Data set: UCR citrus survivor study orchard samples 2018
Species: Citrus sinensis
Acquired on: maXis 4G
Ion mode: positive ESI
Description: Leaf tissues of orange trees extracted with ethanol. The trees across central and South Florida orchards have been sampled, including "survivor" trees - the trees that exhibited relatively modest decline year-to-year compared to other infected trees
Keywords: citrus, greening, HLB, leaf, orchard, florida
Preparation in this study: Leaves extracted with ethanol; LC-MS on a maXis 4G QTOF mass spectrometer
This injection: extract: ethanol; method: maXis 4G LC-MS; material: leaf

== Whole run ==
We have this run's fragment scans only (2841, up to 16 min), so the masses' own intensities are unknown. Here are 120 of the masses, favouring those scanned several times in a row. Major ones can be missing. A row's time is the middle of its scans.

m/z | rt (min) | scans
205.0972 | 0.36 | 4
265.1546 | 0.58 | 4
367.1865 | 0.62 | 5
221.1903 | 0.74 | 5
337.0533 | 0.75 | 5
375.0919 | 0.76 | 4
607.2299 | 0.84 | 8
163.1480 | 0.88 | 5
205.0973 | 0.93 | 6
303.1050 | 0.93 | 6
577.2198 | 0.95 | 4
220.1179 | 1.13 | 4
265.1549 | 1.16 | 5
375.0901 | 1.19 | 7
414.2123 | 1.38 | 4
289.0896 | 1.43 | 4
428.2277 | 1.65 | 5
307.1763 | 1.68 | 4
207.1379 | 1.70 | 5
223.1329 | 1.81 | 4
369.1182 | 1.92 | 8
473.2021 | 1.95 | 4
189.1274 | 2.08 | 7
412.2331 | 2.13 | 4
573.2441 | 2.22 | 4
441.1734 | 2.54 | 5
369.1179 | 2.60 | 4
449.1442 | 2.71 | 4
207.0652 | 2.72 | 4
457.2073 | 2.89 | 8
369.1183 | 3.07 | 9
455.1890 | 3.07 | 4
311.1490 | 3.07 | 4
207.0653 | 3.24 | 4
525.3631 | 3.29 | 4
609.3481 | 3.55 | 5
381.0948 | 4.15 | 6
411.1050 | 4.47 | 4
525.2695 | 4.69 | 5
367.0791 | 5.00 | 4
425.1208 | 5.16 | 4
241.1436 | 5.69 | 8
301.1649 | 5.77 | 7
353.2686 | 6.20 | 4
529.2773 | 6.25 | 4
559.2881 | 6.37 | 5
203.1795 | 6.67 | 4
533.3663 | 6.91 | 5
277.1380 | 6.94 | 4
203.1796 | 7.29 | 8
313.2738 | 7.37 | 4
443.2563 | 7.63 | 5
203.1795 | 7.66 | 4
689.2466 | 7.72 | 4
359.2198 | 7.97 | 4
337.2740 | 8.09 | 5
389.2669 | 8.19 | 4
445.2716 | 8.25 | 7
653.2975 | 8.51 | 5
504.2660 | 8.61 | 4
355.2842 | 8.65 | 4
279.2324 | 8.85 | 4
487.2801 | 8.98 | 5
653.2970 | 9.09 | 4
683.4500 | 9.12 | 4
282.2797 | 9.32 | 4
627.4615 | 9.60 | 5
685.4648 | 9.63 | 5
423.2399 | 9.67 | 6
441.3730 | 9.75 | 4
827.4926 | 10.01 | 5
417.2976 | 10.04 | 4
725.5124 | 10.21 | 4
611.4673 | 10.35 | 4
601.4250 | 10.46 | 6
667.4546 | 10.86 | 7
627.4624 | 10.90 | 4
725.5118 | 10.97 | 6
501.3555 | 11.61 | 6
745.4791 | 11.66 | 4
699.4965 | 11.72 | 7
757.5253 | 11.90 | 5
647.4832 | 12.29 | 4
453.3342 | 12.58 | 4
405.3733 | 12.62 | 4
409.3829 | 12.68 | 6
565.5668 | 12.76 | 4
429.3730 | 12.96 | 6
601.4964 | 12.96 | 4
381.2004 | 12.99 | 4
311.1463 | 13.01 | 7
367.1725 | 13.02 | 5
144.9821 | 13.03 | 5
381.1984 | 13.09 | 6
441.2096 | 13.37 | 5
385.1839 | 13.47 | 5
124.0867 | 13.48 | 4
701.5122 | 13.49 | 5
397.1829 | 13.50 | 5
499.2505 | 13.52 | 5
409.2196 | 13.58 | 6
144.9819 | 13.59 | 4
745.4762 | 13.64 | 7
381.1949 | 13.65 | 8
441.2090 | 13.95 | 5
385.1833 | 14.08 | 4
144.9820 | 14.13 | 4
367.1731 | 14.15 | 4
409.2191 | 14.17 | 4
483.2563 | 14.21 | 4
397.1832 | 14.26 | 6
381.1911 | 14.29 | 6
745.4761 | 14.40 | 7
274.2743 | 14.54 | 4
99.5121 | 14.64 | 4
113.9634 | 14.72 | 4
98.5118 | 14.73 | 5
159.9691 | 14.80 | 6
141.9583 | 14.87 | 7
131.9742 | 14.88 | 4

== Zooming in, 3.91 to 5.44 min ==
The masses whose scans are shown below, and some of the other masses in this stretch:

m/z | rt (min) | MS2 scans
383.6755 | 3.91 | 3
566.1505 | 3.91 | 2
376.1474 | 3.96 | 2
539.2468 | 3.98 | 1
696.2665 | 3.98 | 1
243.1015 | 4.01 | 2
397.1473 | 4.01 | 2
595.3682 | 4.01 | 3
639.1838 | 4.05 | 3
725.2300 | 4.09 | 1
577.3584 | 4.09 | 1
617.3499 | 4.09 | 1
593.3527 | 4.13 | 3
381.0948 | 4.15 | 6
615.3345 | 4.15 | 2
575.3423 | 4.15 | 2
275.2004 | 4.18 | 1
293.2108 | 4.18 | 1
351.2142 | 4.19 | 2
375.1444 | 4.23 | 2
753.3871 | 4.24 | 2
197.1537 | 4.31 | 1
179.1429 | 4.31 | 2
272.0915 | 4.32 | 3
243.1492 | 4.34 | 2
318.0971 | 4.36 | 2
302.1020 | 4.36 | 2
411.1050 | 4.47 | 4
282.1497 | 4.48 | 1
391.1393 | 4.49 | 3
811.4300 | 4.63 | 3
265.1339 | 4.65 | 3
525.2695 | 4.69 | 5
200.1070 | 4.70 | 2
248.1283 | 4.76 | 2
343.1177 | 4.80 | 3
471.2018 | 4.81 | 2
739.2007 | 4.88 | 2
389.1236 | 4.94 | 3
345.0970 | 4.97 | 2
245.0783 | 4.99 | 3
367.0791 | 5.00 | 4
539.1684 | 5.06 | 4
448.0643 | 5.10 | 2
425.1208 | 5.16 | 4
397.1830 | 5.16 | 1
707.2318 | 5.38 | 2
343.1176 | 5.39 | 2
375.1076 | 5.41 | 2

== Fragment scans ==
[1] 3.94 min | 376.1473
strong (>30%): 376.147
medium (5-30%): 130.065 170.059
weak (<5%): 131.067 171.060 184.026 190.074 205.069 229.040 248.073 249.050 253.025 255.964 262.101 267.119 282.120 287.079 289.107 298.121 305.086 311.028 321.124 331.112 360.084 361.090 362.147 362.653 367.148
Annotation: Candidate ion formulas, none certain: C16H21F3N3O4+ 0.83. If right, neutral C16H20F3N3O4, [M+H]+. Under C16H21F3N3O4+: fragments: 287.079 C16H10F3N2+, 282.120 C14H15F3N3+, 262.101 C7H15F3N3O4+, 248.073 C10H12F2NO4+, 205.069 C6H12F3O4+, 170.059 C11H8NO+, 130.065 C9H8N+. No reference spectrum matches.

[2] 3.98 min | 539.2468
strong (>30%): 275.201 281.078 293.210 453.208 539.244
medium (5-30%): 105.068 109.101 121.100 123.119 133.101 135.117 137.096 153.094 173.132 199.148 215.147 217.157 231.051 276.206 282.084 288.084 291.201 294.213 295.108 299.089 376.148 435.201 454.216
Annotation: Ion formula probably C25H40NaO11+. This scan alone may not settle the call.
Annotated peaks: 454.216 C21H35NaO9+•; 453.208 C21H34NaO9+ (C4H6O2 lost); 435.201 C23H31O8+; 293.210 C18H29O3+; 199.148 C15H19+; 173.132 C13H17+; 137.096 C9H13O+; 135.117 C10H15+; 133.101 C10H13+; 121.100 C9H13+; 109.101 C8H13+

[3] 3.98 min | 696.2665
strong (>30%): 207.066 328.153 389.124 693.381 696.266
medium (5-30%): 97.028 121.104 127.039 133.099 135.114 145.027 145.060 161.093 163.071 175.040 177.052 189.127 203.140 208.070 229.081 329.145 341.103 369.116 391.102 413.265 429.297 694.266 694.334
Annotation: Ion formula probably C36H42NO13+. This scan alone may not settle the call.

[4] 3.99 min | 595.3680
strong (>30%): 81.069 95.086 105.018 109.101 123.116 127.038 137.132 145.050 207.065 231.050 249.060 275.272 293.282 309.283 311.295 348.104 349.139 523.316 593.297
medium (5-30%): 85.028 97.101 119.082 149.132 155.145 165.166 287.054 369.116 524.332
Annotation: C29H55O12+; most likely C29H54O12 as [M+H]+. No structure assigned. This scan alone may not settle the call.
Annotated peaks: 524.332 C29H48O8+•; 311.295 C20H39O2+; 275.272 C20H35+; 249.060 C9H13O8+; 231.050 C9H11O7+; 207.065 C11H11O4+; 149.132 C11H17+; 145.050 C6H9O4+; 137.132 C10H17+; 123.116 C9H15+; 109.101 C8H13+; 105.018 C3H5O4+; 97.101 C7H13+; 95.086 C7H11+; 85.028 C4H5O2+; 81.069 C6H9+

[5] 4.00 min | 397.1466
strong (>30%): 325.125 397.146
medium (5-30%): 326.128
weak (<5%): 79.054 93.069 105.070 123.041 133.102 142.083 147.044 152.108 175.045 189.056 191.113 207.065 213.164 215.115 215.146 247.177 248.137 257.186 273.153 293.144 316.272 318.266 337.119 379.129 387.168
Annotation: By mass alone: 105.070 C8H9+, 79.054 C6H7+. Formula: undetermined. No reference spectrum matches.

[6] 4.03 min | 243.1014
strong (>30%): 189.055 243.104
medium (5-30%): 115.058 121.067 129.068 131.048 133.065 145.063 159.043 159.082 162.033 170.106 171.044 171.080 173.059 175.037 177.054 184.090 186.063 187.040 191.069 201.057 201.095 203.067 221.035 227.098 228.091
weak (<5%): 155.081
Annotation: Neutral losses: C4H8 to 187.040. Formula: undetermined. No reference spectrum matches.

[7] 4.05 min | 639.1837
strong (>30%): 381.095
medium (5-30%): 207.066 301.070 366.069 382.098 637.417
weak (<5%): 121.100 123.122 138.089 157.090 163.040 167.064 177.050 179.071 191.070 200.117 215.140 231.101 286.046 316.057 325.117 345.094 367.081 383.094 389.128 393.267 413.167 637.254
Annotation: Ion formula probably C33H31N6O4S2+. This scan alone may not settle the call.

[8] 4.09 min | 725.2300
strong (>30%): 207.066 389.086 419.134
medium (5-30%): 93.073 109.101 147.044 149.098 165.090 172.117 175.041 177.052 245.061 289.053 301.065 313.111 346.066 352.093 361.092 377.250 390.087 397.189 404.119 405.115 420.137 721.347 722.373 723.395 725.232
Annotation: Ion formula probably C33H41O18+.
Annotated peaks: 725.232 C33H41O18+ (precursor); 419.134 C21H23O9+; 389.086 C19H17O9+; 361.092 C18H17O8+; 313.111 C11H21O10+; 165.090 C10H13O2+; 147.044 C9H7O2+; 109.101 C8H13+
Chance of each structure for C33H40O18 [M+H]+: 14% Natsudaidain 3-(4-O-3-hydroxy-3-methylglutaroylglucoside), COc1ccc(-c2oc3c(OC)c(OC)c(OC)c(OC)c3c(=O)c2OC2OC(CO)C(OC(=O)CC(C)(O)CC(=O)O)C(O)C2O)cc1OC; 4% 2-Feruloyl-1-sinapoylgentiobiose, COc1cc(C=CC(=O)OC2C(OC(=O)C=Cc3cc(OC)c(O)c(OC)c3)OC(COC3OC(CO)C(O)C(O)C3O)C(O)C2O)ccc1O; 3% COc1cc(C=CC(=O)OC2C(O)C(CO)OC2(COC(=O)C=Cc2cc(OC)c(O)c(OC)c2)OC2OC(CO)C(O)C(O)C2O)ccc1O; 79% something else

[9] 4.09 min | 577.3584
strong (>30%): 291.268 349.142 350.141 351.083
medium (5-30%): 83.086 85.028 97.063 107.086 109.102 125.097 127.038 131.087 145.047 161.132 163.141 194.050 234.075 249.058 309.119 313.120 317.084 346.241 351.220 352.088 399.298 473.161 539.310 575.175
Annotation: Ion formula C29H53O11+; adduct and structure open. This ion alone may not settle the call. Much of the strong signal is not assigned to this ion.

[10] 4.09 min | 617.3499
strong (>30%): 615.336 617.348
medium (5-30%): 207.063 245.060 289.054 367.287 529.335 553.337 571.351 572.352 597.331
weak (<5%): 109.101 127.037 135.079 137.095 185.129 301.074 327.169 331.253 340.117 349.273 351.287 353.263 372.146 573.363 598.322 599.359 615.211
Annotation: Elutes with scan 4, and the two masses fit one molecule, C29H54O12, as [M+H]+ there and [M+Na]+ here. That would make the ion C29H54NaO12+.

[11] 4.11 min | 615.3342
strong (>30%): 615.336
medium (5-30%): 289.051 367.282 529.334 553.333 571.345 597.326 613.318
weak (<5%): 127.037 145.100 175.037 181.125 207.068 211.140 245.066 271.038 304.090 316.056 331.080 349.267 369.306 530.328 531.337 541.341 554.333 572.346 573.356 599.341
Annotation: C29H52NaO12+; most likely C29H52O12 as [M+Na]+. No structure assigned. This ion alone may not settle the call.
Annotated peaks: 615.336 C29H52NaO12+ (precursor); 597.326 C29H50NaO11+ (H2O lost); 571.345 C28H52NaO10+ (CO2 lost); 553.333 C28H50NaO9+ (CH2O3 lost); 529.334 C26H50NaO9+ (C3H2O3 lost); 289.051 C9H14NaO9+; 145.100 C11H13+

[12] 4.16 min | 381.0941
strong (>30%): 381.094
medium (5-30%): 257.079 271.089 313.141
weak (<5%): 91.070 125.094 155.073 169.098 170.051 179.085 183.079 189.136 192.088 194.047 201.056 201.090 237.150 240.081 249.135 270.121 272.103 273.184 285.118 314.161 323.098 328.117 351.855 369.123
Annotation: Ion formula probably C19H18NaO7+. This scan alone may not settle the call.

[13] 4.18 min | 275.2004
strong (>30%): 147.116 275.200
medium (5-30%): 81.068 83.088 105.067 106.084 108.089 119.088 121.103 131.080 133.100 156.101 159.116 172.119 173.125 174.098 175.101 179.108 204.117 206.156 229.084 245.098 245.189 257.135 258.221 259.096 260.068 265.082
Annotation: Ion formula C18H27O2+; adduct and structure open.

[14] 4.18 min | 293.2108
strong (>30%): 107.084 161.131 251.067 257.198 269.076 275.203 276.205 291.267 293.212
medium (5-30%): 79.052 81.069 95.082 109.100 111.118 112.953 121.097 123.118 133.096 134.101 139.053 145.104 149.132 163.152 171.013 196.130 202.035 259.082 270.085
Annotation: Ion formula probably C18H29O3+. Much of the strong signal is not assigned to this ion.

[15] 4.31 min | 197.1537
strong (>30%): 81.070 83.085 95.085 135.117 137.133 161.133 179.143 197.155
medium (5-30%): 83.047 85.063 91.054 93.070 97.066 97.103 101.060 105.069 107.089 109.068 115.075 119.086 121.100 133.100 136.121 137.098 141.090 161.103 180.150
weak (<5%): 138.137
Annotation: Ion formula C12H21O2+; adduct and structure open.
Annotated peaks: 197.155 C12H21O2+ (precursor); 179.143 C12H19O+ (H2O lost); 161.133 C12H17+ (2 H2O lost); 137.133 C10H17+ (C2H4O2 lost); 135.117 C10H15+ (C2H6O2 lost); 133.100 C10H13+; 119.086 C9H11+; 115.075 C6H11O2+ (C6H10 lost); 105.069 C8H9+; 101.060 C5H9O2+ (C7H12 lost); 95.085 C7H11+ (C5H10O2 lost); 93.070 C7H9+ (C5H12O2 lost); 91.054 C7H7+; 83.085 C6H11+ (C6H10O2 lost); 81.070 C6H9+ (C6H12O2 lost)

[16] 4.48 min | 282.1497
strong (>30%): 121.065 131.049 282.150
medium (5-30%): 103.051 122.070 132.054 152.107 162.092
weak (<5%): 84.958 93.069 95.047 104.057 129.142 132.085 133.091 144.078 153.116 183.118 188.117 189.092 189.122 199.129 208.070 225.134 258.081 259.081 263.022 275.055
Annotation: C18H20NO2+; most likely C18H19NO2 as [M+H]+. No structure assigned. Class: Cinnamic acids and derivatives.
Annotated peaks: 282.150 C18H20NO2+ (precursor); 162.092 C10H12NO+ (C8H8O lost); 152.107 C9H14NO+ (C9H6O lost); 131.049 C9H7O+ (C9H13NO lost); 121.065 C8H9O+ (C10H11NO lost); 93.069 C7H9+ (C11H11NO2 lost)
Chance of each structure for C18H19NO2 [M+H]+: 20% CN(CCc1ccc(O)cc1)C(=O)C=Cc1ccccc1 (in silico); 80% something else

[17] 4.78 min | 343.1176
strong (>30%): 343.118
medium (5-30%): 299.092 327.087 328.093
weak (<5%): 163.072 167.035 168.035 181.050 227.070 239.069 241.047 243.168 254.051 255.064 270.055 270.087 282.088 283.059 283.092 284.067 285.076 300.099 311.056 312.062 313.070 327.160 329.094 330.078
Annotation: Level 3: C19H18O6 | [M+H]+ | 5,7,3',4'-Tetramethoxyflavone or isomer | COc1cc(OC)c2c(=O)cc(-c3ccc(OC)c(OC)c3)oc2c1. Class: Phenylpropanoids and polyketides > Flavonoids.
Annotated peaks: 343.118 C19H19O6+ (precursor); 328.093 C18H16O6+•; 327.087 C18H15O6+ (CH4 lost); 313.070 C17H13O6+ (C2H6 lost); 285.076 C16H13O5+ (C3H6O lost); 284.067 C16H12O5+•; 283.059 C16H11O5+ (C3H8O lost); 270.087 C16H14O4+•; 255.064 C15H11O4+ (C4H8O2 lost); 227.070 C14H11O3+ (C5H8O3 lost)

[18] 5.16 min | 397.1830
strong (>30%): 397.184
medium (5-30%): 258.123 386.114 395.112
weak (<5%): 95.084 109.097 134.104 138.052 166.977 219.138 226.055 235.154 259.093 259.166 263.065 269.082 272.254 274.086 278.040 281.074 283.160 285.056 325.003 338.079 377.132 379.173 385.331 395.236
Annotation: Neutral losses: H2O to 379.173. Formula: undetermined. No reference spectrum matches.

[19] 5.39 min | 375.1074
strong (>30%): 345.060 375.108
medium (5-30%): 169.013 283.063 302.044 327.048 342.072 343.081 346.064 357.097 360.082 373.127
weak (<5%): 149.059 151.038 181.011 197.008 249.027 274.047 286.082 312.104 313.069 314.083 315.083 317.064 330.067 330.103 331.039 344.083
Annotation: Ion formula C19H19O8+; adduct and structure open. Class: Flavonoids.
Annotated peaks: 375.108 C19H19O8+ (precursor); 360.082 C18H16O8+•; 357.097 C19H17O7+ (H2O lost); 345.060 C17H13O8+ (C2H6 lost); 343.081 C18H15O7+ (CH4O lost); 342.072 C18H14O7+•; 327.048 C17H11O7+; 313.069 C17H13O6+ (C2H6O2 lost); 197.008 C8H5O6+ (C11H14O2 lost); 169.013 C7H5O5+; 151.038 C8H7O3+; 149.059 C9H9O2+

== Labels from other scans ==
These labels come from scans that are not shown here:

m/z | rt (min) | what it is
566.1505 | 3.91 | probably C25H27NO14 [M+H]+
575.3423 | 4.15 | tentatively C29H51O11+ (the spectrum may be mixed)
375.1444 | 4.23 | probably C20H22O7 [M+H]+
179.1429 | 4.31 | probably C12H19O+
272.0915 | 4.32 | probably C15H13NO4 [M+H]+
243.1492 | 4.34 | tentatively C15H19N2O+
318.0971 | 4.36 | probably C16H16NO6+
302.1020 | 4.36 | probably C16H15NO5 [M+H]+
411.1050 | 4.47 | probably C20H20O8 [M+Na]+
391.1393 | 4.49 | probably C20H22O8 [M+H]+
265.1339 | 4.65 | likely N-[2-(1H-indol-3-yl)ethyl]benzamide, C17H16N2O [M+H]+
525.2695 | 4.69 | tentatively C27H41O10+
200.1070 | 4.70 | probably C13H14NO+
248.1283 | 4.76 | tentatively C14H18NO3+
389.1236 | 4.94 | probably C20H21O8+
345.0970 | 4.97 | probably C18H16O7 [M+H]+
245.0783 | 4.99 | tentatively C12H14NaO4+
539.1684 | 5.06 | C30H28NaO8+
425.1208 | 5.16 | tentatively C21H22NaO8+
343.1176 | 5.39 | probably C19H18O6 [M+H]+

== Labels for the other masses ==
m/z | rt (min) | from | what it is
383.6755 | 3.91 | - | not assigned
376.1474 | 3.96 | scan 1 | not assigned
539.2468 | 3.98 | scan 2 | tentatively C25H40NaO11+
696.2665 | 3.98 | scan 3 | tentatively C36H42NO13+
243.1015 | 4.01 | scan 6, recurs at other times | not assigned (perhaps background, or a peak's tail)
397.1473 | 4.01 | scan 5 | not assigned
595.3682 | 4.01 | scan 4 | probably C29H54O12 [M+H]+
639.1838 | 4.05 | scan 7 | tentatively C33H31N6O4S2+
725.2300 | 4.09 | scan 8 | tentatively C33H41O18+
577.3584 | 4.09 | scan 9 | probably C29H53O11+ (the spectrum may be mixed)
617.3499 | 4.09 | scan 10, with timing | probably [M+Na]+ of the molecule that gives 595.3682 (C29H54O12)
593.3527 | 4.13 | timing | probably [M+H]+ of the molecule that gives 615.3345 (C29H52O12)
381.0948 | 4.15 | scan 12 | tentatively C19H18NaO7+
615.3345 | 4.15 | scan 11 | probably C29H52O12 [M+Na]+
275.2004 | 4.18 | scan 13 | probably C18H27O2+
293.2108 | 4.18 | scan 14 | tentatively C18H29O3+ (the spectrum may be mixed)
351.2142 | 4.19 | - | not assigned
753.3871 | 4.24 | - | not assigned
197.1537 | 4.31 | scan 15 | C12H21O2+
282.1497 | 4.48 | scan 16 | probably C18H19NO2 [M+H]+
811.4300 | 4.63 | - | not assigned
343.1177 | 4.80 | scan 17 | tentatively 5,7,3',4'-Tetramethoxyflavone or an isomer, C19H18O6 [M+H]+
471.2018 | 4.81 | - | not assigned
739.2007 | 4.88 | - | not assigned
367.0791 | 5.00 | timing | probably [M+Na]+ of the molecule that gives 345.0970 (C18H16O7)
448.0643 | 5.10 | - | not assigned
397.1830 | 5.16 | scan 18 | not assigned
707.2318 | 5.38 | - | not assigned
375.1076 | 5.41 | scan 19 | C19H19O8+

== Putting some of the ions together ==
- At 4.01 min, 2 masses probably come from one molecule, C29H54O12: 595.3682 [M+H]+ and 617.3499 [M+Na]+.
- At 4.15 min, 2 masses probably come from one molecule, C29H52O12: 615.3345 [M+Na]+ and 593.3527 [M+H]+.
- At 4.97 min, 2 masses probably come from one molecule, C18H16O7: 345.0970 [M+H]+ and 367.0791 [M+Na]+.